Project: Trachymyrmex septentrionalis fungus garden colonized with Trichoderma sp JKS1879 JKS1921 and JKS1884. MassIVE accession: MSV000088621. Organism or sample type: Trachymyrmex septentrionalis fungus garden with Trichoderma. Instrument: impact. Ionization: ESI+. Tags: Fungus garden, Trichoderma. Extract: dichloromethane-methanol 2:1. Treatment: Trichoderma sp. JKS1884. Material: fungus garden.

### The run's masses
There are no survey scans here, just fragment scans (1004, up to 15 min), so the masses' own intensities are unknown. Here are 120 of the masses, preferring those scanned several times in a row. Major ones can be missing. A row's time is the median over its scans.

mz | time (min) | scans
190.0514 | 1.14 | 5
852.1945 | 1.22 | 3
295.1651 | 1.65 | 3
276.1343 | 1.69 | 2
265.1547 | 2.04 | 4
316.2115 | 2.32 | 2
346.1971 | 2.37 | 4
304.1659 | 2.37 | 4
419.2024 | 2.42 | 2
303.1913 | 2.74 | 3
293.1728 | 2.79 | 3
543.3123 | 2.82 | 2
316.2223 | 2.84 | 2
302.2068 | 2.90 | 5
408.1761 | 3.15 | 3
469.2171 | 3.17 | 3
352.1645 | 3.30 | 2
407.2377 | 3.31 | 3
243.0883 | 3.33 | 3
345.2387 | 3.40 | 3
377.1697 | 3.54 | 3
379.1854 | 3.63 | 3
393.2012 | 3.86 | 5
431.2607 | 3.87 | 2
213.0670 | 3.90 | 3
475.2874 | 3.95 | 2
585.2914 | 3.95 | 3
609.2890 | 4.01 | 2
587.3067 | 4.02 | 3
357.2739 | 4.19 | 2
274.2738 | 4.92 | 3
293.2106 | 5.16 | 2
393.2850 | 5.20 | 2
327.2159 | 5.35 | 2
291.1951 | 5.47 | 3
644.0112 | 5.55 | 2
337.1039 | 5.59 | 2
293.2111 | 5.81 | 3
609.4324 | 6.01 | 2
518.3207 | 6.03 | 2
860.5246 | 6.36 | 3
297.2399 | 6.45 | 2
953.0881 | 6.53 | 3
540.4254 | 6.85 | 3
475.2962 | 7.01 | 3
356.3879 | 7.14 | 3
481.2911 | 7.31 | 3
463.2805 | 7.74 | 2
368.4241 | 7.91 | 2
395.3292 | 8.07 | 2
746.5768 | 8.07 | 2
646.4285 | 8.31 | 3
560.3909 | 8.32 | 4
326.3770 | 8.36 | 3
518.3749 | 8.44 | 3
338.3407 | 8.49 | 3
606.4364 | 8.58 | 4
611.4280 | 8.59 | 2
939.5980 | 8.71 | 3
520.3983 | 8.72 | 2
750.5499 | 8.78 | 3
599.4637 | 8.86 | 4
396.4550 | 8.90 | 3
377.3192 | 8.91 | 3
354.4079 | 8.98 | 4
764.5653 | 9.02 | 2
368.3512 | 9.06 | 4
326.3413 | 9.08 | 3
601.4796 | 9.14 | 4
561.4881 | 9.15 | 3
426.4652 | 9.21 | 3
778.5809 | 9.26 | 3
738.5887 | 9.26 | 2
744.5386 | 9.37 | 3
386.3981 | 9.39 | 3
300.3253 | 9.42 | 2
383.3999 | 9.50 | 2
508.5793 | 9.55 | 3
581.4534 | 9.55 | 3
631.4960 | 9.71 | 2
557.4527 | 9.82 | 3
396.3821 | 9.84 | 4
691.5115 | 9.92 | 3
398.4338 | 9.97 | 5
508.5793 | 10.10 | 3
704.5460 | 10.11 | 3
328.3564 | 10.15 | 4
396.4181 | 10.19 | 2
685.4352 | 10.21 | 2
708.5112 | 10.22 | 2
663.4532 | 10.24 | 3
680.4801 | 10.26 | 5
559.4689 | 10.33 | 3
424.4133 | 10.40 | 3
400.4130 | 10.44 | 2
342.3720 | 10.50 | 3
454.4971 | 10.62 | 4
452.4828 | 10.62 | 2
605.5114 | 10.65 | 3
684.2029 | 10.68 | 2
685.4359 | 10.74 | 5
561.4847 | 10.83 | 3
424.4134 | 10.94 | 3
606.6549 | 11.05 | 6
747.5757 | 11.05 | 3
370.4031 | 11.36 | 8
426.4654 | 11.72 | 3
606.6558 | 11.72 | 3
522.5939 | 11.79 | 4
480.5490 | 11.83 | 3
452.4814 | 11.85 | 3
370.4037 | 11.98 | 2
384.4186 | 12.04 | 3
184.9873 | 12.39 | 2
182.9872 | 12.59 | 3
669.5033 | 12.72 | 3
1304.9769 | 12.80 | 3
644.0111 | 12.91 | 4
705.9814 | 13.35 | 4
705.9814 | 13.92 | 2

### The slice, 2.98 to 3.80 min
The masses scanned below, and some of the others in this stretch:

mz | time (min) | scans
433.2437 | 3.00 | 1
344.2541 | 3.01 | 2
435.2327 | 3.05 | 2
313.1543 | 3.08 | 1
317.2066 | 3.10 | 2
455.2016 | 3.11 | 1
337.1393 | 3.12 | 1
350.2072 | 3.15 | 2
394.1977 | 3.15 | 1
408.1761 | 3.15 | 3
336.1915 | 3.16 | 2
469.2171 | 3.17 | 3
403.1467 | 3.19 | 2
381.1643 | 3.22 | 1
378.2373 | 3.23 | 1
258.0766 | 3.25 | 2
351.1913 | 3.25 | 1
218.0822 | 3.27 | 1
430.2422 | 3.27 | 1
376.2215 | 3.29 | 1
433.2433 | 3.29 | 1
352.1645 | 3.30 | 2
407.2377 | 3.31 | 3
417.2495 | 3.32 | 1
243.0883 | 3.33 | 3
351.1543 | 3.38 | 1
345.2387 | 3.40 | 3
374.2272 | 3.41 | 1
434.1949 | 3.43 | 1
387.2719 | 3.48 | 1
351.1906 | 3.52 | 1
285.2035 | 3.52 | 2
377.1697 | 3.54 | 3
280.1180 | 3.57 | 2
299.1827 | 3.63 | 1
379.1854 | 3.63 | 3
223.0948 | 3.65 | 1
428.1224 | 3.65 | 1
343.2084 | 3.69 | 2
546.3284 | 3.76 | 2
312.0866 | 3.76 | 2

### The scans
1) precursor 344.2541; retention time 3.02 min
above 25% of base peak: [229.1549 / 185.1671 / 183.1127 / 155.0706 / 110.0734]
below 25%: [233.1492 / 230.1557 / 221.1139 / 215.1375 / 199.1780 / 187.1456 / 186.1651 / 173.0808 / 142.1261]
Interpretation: C17H34N3O4+; most likely C17H33N3O4 as [M+H]+. No structure assigned. A better scan would help confirm this. Confidence 0.74.
Chance of each structure for C17H33N3O4 [M+H]+: Val-Ile-Ile, CCC(C)C(NC(=O)C(NC(=O)C(N)C(C)C)C(C)CC)C(=O)O: 0.03 | Leu-Val-Leu, CC(C)CC(N)C(=O)NC(C(=O)NC(CC(C)C)C(=O)O)C(C)C: 0.03 | Ile-Val-Leu, CCC(C)C(N)C(=O)NC(C(=O)NC(CC(C)C)C(=O)O)C(C)C: 0.03 | Val-Ile-Leu, CCC(C)C(NC(=O)C(N)C(C)C)C(=O)NC(CC(C)C)C(=O)O: 0.03 | Ile-Val-Ile, CCC(C)C(N)C(=O)NC(C(=O)NC(C(=O)O)C(C)CC)C(C)C: 0.03 | none of these: 0.85
Peak formulas, by exact mass: 233.1492 C10H21N2O4+ loss of C7H13N | 229.1549 C11H21N2O3+ loss of C6H13NO | 187.1456 C9H19N2O2+ loss of C8H15NO2 | 185.1671 C10H21N2O+ loss of C7H13NO3 | 183.1127 C9H15N2O2+ loss of C8H19NO2 | 173.0808 C8H13O4+ loss of C9H21N3 | 155.0706 C8H11O3+ loss of C9H23N3O

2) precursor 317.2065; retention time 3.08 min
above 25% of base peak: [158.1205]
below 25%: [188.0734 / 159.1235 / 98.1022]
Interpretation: Ion formula probably C15H29N2O5+. A better scan would help confirm this. Some main peaks are unassigned, so the spectrum may be mixed.

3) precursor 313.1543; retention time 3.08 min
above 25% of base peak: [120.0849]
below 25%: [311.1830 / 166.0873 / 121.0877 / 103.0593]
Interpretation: The ion is C18H21N2O3+. Some main peaks are unassigned, so the spectrum may be mixed.

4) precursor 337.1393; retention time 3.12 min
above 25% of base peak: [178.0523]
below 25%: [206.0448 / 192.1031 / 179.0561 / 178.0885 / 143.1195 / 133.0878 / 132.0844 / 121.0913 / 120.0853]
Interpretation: Ion formula probably C16H21N2O6+. Confidence 0.57.
Peak formulas, by exact mass: 206.0448 C10H8NO4+ loss of C6H13NO2 | 192.1031 C11H14NO2+ loss of C5H7NO4 | 178.0885 C10H12NO2+ loss of C6H9NO4 | 143.1195 C7H15N2O+ loss of C9H6O5

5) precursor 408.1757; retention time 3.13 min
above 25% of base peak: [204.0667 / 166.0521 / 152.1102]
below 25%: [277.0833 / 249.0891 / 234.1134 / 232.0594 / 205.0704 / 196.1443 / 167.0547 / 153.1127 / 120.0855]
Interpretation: Ion formula probably C19H26N3O7+. Confidence 0.60.
Peak formulas, by exact mass: 234.1134 C13H16NO3+ loss of C6H10N2O4 | 204.0667 C11H10NO3+ | 166.0521 C8H8NO3+

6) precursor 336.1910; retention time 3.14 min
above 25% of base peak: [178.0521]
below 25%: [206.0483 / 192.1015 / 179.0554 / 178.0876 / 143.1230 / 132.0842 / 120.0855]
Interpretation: Ion formula probably C17H26N3O4+. Confidence 0.68.
Chance of each structure for C17H25N3O4 [M+H]+: Gly-Phe-Leu, CC(C)CC(NC(=O)C(Cc1ccccc1)NC(=O)CN)C(=O)O: 0.05 | Leu-Gly-Phe, CC(C)CC(N)C(=O)NCC(=O)NC(Cc1ccccc1)C(=O)O: 0.05 | none of these: 0.90
Peak formulas, by exact mass: 192.1015 C11H14NO2+ loss of C6H12N2O2 | 178.0876 C10H12NO2+ loss of C7H14N2O2 | 178.0521 C9H8NO3+ loss of C8H18N2O

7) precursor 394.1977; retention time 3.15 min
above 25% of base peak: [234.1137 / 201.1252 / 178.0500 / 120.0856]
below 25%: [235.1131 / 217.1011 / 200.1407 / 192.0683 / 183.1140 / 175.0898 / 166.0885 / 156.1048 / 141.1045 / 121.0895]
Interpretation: [M+H]+ of C19H27N3O6; a weak lead is Asp-Leu-Phe, CC(C)CC(NC(=O)C(N)CC(=O)O)C(=O)NC(Cc1ccccc1)C(=O)O or something close to it. Confidence 0.52.
Peak formulas, by exact mass: 235.1131 C17H15O+ | 234.1137 C13H16NO3+ loss of C6H12N2O3 | 217.1011 C17H13+ | 201.1252 C9H17N2O3+ loss of C10H11NO3 | 200.1407 C9H18N3O2+ loss of C10H10O4 | 192.0683 C13H8N2+• | 183.1140 C9H15N2O2+ | 178.0500 C9H8NO3+

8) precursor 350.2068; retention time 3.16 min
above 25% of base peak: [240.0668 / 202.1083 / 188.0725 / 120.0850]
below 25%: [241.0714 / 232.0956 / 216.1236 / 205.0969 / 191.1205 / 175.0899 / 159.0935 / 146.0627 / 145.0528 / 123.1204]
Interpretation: C18H28N3O4+; most likely C18H27N3O4 as [M+H]+. No structure assigned. Confidence 0.81.
Peak formulas, by exact mass: 216.1236 C10H18NO4+ loss of C8H10N2 | 205.0969 C11H13N2O2+ loss of C7H15NO2 | 202.1083 C9H16NO4+ loss of C9H12N2 | 191.1205 C11H15N2O+ loss of C7H13NO3 | 188.0725 C11H10NO2+ loss of C7H18N2O2 | 159.0935 C10H11N2+ loss of C8H17NO4 | 145.0528 C9H7NO+•

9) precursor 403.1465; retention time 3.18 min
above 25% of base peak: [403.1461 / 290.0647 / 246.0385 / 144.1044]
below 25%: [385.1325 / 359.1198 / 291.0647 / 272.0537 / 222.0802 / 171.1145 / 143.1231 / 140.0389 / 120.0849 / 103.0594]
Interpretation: C18H24N2NaO7+; most likely C18H24N2O7 as [M+Na]+. No structure assigned. Another ion of the same compound would help confirm this. Confidence 0.73.
Peak formulas, by exact mass: 403.1461 C18H24N2NaO7+ (precursor) | 290.0647 C12H13NNaO6+ loss of C6H11NO | 272.0537 C12H11NNaO5+ loss of C6H13NO2 | 246.0385 C10H9NNaO5+ loss of C8H15NO2

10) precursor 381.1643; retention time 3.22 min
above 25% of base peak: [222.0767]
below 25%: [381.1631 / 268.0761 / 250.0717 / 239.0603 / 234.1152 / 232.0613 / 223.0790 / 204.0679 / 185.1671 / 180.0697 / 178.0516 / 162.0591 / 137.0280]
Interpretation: Elutes with scan 9, and together they fit one molecule, C18H24N2O7, as [M+Na]+ there and [M+H]+ here. So this ion is probably C18H25N2O7+.
Peak formulas, by exact mass: 234.1152 C13H16NO3+ loss of C5H9NO4 | 232.0613 C12H10NO4+ loss of C6H15NO3 | 222.0767 C11H12NO4+ loss of C7H13NO3 | 204.0679 C11H10NO3+ loss of C7H15NO4 | 178.0516 C9H8NO3+

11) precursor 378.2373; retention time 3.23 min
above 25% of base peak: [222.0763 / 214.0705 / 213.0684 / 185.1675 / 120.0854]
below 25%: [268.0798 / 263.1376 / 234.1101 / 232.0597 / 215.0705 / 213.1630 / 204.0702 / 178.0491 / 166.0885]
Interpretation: Ion formula probably C20H32N3O4+. A better scan would help confirm this. Some main peaks are unassigned, so the spectrum may be mixed.

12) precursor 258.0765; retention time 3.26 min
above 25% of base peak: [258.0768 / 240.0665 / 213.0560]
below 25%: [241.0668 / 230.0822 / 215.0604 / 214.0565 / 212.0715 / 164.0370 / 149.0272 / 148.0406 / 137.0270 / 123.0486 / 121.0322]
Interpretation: C14H12NO4+; most likely C14H11NO4 as [M+H]+. No structure assigned. Confidence 0.98.
Chance of each structure for C14H11NO4 [M+H]+: Clitocybin A, O=C1c2cc(O)cc(O)c2CN1c1ccc(O)cc1: 0.15 | none of these: 0.85
Peak formulas, by exact mass: 258.0768 C14H12NO4+ (precursor) | 240.0665 C14H10NO3+ loss of H2O | 230.0822 C13H12NO3+ loss of CO | 215.0604 C12H9NO3+• | 213.0560 C13H9O3+ loss of CH3NO | 212.0715 C13H10NO2+ loss of CH2O2 | 148.0406 C8H6NO2+ loss of C6H6O2

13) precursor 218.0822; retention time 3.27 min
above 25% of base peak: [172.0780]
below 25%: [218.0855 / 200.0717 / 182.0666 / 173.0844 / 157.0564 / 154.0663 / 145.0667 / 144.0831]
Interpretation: C12H12NO3+; most likely C12H11NO3 as [M+H]+. No structure assigned. Confidence 0.92.
Peak formulas, by exact mass: 200.0717 C12H10NO2+ loss of H2O | 173.0844 C11H11NO+• | 172.0780 C11H10NO+ loss of CH2O2 | 154.0663 C11H8N+ loss of CH2O2 + H2O | 145.0667 C10H9O+ loss of C2H3NO2

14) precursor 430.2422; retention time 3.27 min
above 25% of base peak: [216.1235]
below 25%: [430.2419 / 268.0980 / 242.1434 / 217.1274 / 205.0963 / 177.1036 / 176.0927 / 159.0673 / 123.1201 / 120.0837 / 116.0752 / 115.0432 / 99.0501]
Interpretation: Tentatively COC(=O)CCC(=O)OCCN1C(C)(C)CC(OC(=O)CCC(=O)OC)CC1(C)C (C21H35NO8, [M+H]+). A better scan would help confirm this. Confidence 0.60.
Chance of each structure for C21H35NO8 [M+H]+: COC(=O)CCC(=O)OCCN1C(C)(C)CC(OC(=O)CCC(=O)OC)CC1(C)C: 0.60 | none of these: 0.40
Peak formulas, by exact mass: 430.2419 C21H36NO8+ (precursor) | 216.1235 C10H18NO4+ | 176.0927 C7H14NO4+ | 159.0673 C7H11O4+

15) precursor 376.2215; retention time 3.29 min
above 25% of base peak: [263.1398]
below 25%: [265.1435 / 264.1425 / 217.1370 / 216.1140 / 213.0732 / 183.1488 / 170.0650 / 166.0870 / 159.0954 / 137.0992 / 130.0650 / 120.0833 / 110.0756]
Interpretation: Ion formula probably C20H30N3O4+. Confidence 0.58.
Chance of each structure for C20H29N3O4 [M+H]+: Ile-Pro-Phe, CCC(C)C(N)C(=O)N1CCCC1C(=O)NC(Cc1ccccc1)C(=O)O: 0.31 | Leu-Pro-Phe, CC(C)CC(N)C(=O)N1CCCC1C(=O)NC(Cc1ccccc1)C(=O)O: 0.11 | none of these: 0.58
Peak formulas, by exact mass: 263.1398 C14H19N2O3+ loss of C6H11NO | 216.1140 C12H14N3O+ loss of C8H16O3 | 183.1488 C10H19N2O+ loss of C10H11NO3 | 166.0870 C9H12NO2+ | 130.0650 C9H8N+

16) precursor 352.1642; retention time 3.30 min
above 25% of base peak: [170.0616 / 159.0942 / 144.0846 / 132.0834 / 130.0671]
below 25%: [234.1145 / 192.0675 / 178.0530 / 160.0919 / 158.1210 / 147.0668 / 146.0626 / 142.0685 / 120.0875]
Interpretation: The ion is C20H22N3O3+. A better scan would help confirm this. Some main peaks are unassigned, so the spectrum may be mixed.

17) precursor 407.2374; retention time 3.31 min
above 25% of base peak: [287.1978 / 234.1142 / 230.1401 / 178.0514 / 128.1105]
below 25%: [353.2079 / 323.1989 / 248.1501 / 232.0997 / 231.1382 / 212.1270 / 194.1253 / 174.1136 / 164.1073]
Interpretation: Ion formula probably C18H35N2O8+. Some main peaks are unassigned, so the spectrum may be mixed.

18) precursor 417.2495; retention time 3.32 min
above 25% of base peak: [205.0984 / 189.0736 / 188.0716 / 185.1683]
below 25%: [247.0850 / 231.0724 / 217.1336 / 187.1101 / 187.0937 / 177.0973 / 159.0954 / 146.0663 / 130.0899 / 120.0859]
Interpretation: C22H33N4O4+; most likely C22H32N4O4 as [M+H]+. No structure assigned.

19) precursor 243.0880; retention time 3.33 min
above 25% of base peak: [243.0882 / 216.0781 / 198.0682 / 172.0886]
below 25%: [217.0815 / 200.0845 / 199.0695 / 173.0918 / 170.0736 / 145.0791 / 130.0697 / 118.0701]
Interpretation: [M+H]+, C12H10N4O2, Cc1cc2nc3nc(O)nc(O)c3nc2cc1C, lumichrome [level 2].
Peak formulas, by exact mass: 243.0882 C12H11N4O2+ (precursor) | 216.0781 C11H10N3O2+ loss of HCN | 200.0845 C11H10N3O+ loss of HNCO | 198.0682 C11H8N3O+ loss of CH3NO | 172.0886 C10H10N3+ loss of C2HNO2

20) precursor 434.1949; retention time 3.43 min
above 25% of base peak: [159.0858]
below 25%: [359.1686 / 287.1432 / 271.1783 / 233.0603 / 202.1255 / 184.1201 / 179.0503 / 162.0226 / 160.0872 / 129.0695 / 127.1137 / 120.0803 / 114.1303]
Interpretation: C18H32N3O7S+; most likely C18H31N3O7S as [M+H]+. No structure assigned. Confidence 0.94. Class: Carboxylic acids and derivatives.
Chance of each structure for C18H31N3O7S [M+H]+: CCCCCC(=O)CCSCC(NC(=O)CCC(N)C(=O)O)C(=O)NCC(=O)O (in silico): 0.20 | none of these: 0.80
Peak formulas, by exact mass: 287.1432 C13H23N2O3S+ loss of C5H9NO4 | 162.0226 C5H8NO3S+ | 159.0858 C8H15OS+ | 129.0695 C10H9+ | 127.1137 C8H15O+ | 120.0803 C8H10N+

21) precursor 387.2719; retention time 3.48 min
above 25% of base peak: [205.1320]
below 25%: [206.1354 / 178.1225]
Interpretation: The ion is C20H36N4NaO2+. Confidence 0.98.
Peak formulas, by exact mass: 205.1320 C10H18N2NaO+ loss of C10H18N2O

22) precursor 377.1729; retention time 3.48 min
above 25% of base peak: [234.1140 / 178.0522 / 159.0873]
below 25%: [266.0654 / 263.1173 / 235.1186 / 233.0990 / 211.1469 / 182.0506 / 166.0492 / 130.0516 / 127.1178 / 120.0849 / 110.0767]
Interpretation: C16H29N2O6S+; most likely C16H28N2O6S as [M+H]+. No structure assigned. A better scan would help confirm this. Confidence 0.89.
Chance of each structure for C16H28N2O6S [M+H]+: CCCCCC(=O)CCSCC(NC(=O)CCC(N)C(=O)O)C(=O)O (in silico): 0.15 | none of these: 0.85
Peak formulas, by exact mass: 234.1140 C13H16NO3+ | 233.0990 C14H17OS+ | 211.1469 C11H19N2O2+ loss of C5H10O4S | 182.0506 C5H12NO4S+ loss of C11H17NO2 | 178.0522 C9H8NO3+ | 130.0516 C5H8NO3+ | 120.0849 C5H14NS+

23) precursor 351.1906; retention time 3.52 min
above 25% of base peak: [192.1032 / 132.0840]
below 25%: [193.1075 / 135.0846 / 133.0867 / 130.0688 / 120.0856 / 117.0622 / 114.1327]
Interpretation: Ion formula probably C18H27N2O5+. A better scan would help confirm this. Confidence 0.72.
Peak formulas, by exact mass: 192.1032 C11H14NO2+ loss of C7H13NO3

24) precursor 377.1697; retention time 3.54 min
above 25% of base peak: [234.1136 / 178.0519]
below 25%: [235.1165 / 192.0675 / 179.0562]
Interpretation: C19H25N2O6+; most likely C19H24N2O6 as [M+H]+. No structure assigned. Confidence 0.84.
Chance of each structure for C19H24N2O6 [M+H]+: CC(C)CC(C(=O)N1CCCC1C(=O)O)N1Cc2c(O)cc(O)cc2C1=O (in silico): 0.18 | none of these: 0.82
Peak formulas, by exact mass: 234.1136 C13H16NO3+ loss of C6H9NO3 | 192.0675 C10H10NO3+ loss of C9H15NO3 | 178.0519 C9H8NO3+ loss of C10H17NO3

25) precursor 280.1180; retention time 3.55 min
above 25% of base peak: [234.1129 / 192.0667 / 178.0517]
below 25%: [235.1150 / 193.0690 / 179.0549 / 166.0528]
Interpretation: C14H18NO5+; most likely C14H17NO5 as [M+H]+. No structure assigned. Confidence 1.00.
Chance of each structure for C14H17NO5 [M+H]+: CC(C)CC(C(=O)O)N1Cc2c(O)cc(O)cc2C1=O (in silico): 0.22 | none of these: 0.78
Peak formulas, by exact mass: 234.1129 C13H16NO3+ loss of CH2O2 | 192.0667 C10H10NO3+ loss of C4H8O2 | 178.0517 C9H8NO3+ loss of C5H10O2

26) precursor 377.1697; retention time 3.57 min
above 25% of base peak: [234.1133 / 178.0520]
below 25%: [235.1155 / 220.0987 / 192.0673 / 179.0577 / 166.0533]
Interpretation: C19H25N2O6+; most likely C19H24N2O6 as [M+H]+. No structure assigned. Confidence 0.84.
Chance of each structure for C19H24N2O6 [M+H]+: CC(C)CC(C(=O)N1CCCC1C(=O)O)N1Cc2c(O)cc(O)cc2C1=O (in silico): 0.18 | none of these: 0.82
Peak formulas, by exact mass: 234.1133 C13H16NO3+ loss of C6H9NO3 | 220.0987 C12H14NO3+ loss of C7H11NO3 | 192.0673 C10H10NO3+ loss of C9H15NO3 | 178.0520 C9H8NO3+ loss of C10H17NO3

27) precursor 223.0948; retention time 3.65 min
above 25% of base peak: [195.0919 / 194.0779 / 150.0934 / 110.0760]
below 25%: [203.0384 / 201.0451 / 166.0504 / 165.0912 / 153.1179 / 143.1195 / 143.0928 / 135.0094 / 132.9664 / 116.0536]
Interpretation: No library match. Formula: undetermined. By mass alone: 143.0928 C5H11N4O+.

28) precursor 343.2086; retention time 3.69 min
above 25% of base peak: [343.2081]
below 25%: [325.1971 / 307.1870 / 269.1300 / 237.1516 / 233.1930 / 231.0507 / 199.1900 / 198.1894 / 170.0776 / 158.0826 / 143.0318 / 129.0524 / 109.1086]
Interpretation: Ion formula probably C16H32NaO6+.

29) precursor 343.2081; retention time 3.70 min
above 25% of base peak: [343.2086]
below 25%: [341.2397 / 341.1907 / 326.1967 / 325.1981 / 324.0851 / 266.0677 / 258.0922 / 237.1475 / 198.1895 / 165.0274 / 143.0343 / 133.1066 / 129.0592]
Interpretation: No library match. Formula: undetermined. Precursor loses H2O to 325.1981.

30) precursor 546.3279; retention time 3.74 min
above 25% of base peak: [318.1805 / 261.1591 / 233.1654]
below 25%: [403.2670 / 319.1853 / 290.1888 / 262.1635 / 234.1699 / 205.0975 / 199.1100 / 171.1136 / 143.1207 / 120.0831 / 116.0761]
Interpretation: C28H44N5O6+; most likely C28H43N5O6 as [M+H]+. No structure assigned. Confidence 0.97.
Peak formulas, by exact mass: 290.1888 C16H24N3O2+ | 233.1654 C14H21N2O+ | 205.0975 C11H13N2O2+ | 199.1100 C9H15N2O3+ | 171.1136 C8H15N2O2+

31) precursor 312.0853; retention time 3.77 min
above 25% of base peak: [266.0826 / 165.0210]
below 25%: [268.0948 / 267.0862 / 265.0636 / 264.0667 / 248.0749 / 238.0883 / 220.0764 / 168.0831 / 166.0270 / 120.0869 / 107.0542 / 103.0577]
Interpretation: C17H14NO5+; most likely C17H13NO5 as [M+H]+. No structure assigned. Confidence 0.91.
Peak formulas, by exact mass: 266.0826 C16H12NO3+ loss of CH2O2 | 264.0667 C16H10NO3+ loss of CH4O2 | 238.0883 C15H12NO2+ loss of C2H2O3 | 220.0764 C15H10NO+ loss of C2H4O4

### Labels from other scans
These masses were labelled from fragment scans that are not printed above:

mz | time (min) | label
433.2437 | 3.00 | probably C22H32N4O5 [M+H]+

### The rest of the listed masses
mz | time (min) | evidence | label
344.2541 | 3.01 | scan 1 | probably C17H33N3O4 [M+H]+
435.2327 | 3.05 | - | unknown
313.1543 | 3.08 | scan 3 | probably C18H21N2O3+ (the spectrum may be mixed)
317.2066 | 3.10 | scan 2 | tentatively C15H29N2O5+ (the spectrum may be mixed)
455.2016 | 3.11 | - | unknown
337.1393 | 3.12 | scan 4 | tentatively C16H21N2O6+
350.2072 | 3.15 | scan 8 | probably C18H27N3O4 [M+H]+
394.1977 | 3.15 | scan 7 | tentatively Asp-Leu-Phe or an isomer, C19H27N3O6 [M+H]+
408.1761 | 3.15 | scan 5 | tentatively C19H26N3O7+
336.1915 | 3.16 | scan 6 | tentatively C17H26N3O4+
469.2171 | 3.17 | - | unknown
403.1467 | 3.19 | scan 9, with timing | probably [M+Na]+ of the molecule that gives 381.1643 (C18H24N2O7)
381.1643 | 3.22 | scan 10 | probably C18H24N2O7 [M+H]+
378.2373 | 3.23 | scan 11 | tentatively C20H32N3O4+ (the spectrum may be mixed)
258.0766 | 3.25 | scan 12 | probably C14H11NO4 [M+H]+
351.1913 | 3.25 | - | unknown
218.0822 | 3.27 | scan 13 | probably C12H11NO3 [M+H]+
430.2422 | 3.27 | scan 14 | tentatively COC(=O)CCC(=O)OCCN1C(C)(C)CC(OC(=O)CCC(=O)OC)CC1(C)C, C21H35NO8 [M+H]+, usually a lab contaminant
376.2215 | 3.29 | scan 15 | tentatively C20H30N3O4+
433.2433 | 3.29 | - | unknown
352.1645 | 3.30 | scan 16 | probably C20H22N3O3+ (the spectrum may be mixed)
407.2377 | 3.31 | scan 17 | tentatively C18H35N2O8+ (the spectrum may be mixed)
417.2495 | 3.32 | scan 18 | probably C22H32N4O4 [M+H]+
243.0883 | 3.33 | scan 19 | putatively lumichrome, C12H10N4O2 [M+H]+
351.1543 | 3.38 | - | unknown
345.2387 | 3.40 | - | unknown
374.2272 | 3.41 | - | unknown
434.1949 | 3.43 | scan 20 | probably C18H31N3O7S [M+H]+
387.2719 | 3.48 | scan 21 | C20H36N4NaO2+
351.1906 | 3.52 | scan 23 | tentatively C18H27N2O5+
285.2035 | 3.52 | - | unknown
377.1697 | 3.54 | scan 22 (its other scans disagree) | probably C16H28N2O6S [M+H]+
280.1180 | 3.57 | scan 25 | probably C14H17NO5 [M+H]+
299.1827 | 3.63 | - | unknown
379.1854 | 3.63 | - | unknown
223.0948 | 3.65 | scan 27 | unknown
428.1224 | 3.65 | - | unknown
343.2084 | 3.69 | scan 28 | tentatively C16H32NaO6+
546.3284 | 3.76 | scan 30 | probably C28H43N5O6 [M+H]+
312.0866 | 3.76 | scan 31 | probably C17H13NO5 [M+H]+

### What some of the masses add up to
- At 3.22 min, 2 masses probably come from one molecule, C18H24N2O7: 381.1643 [M+H]+ and 403.1467 [M+Na]+.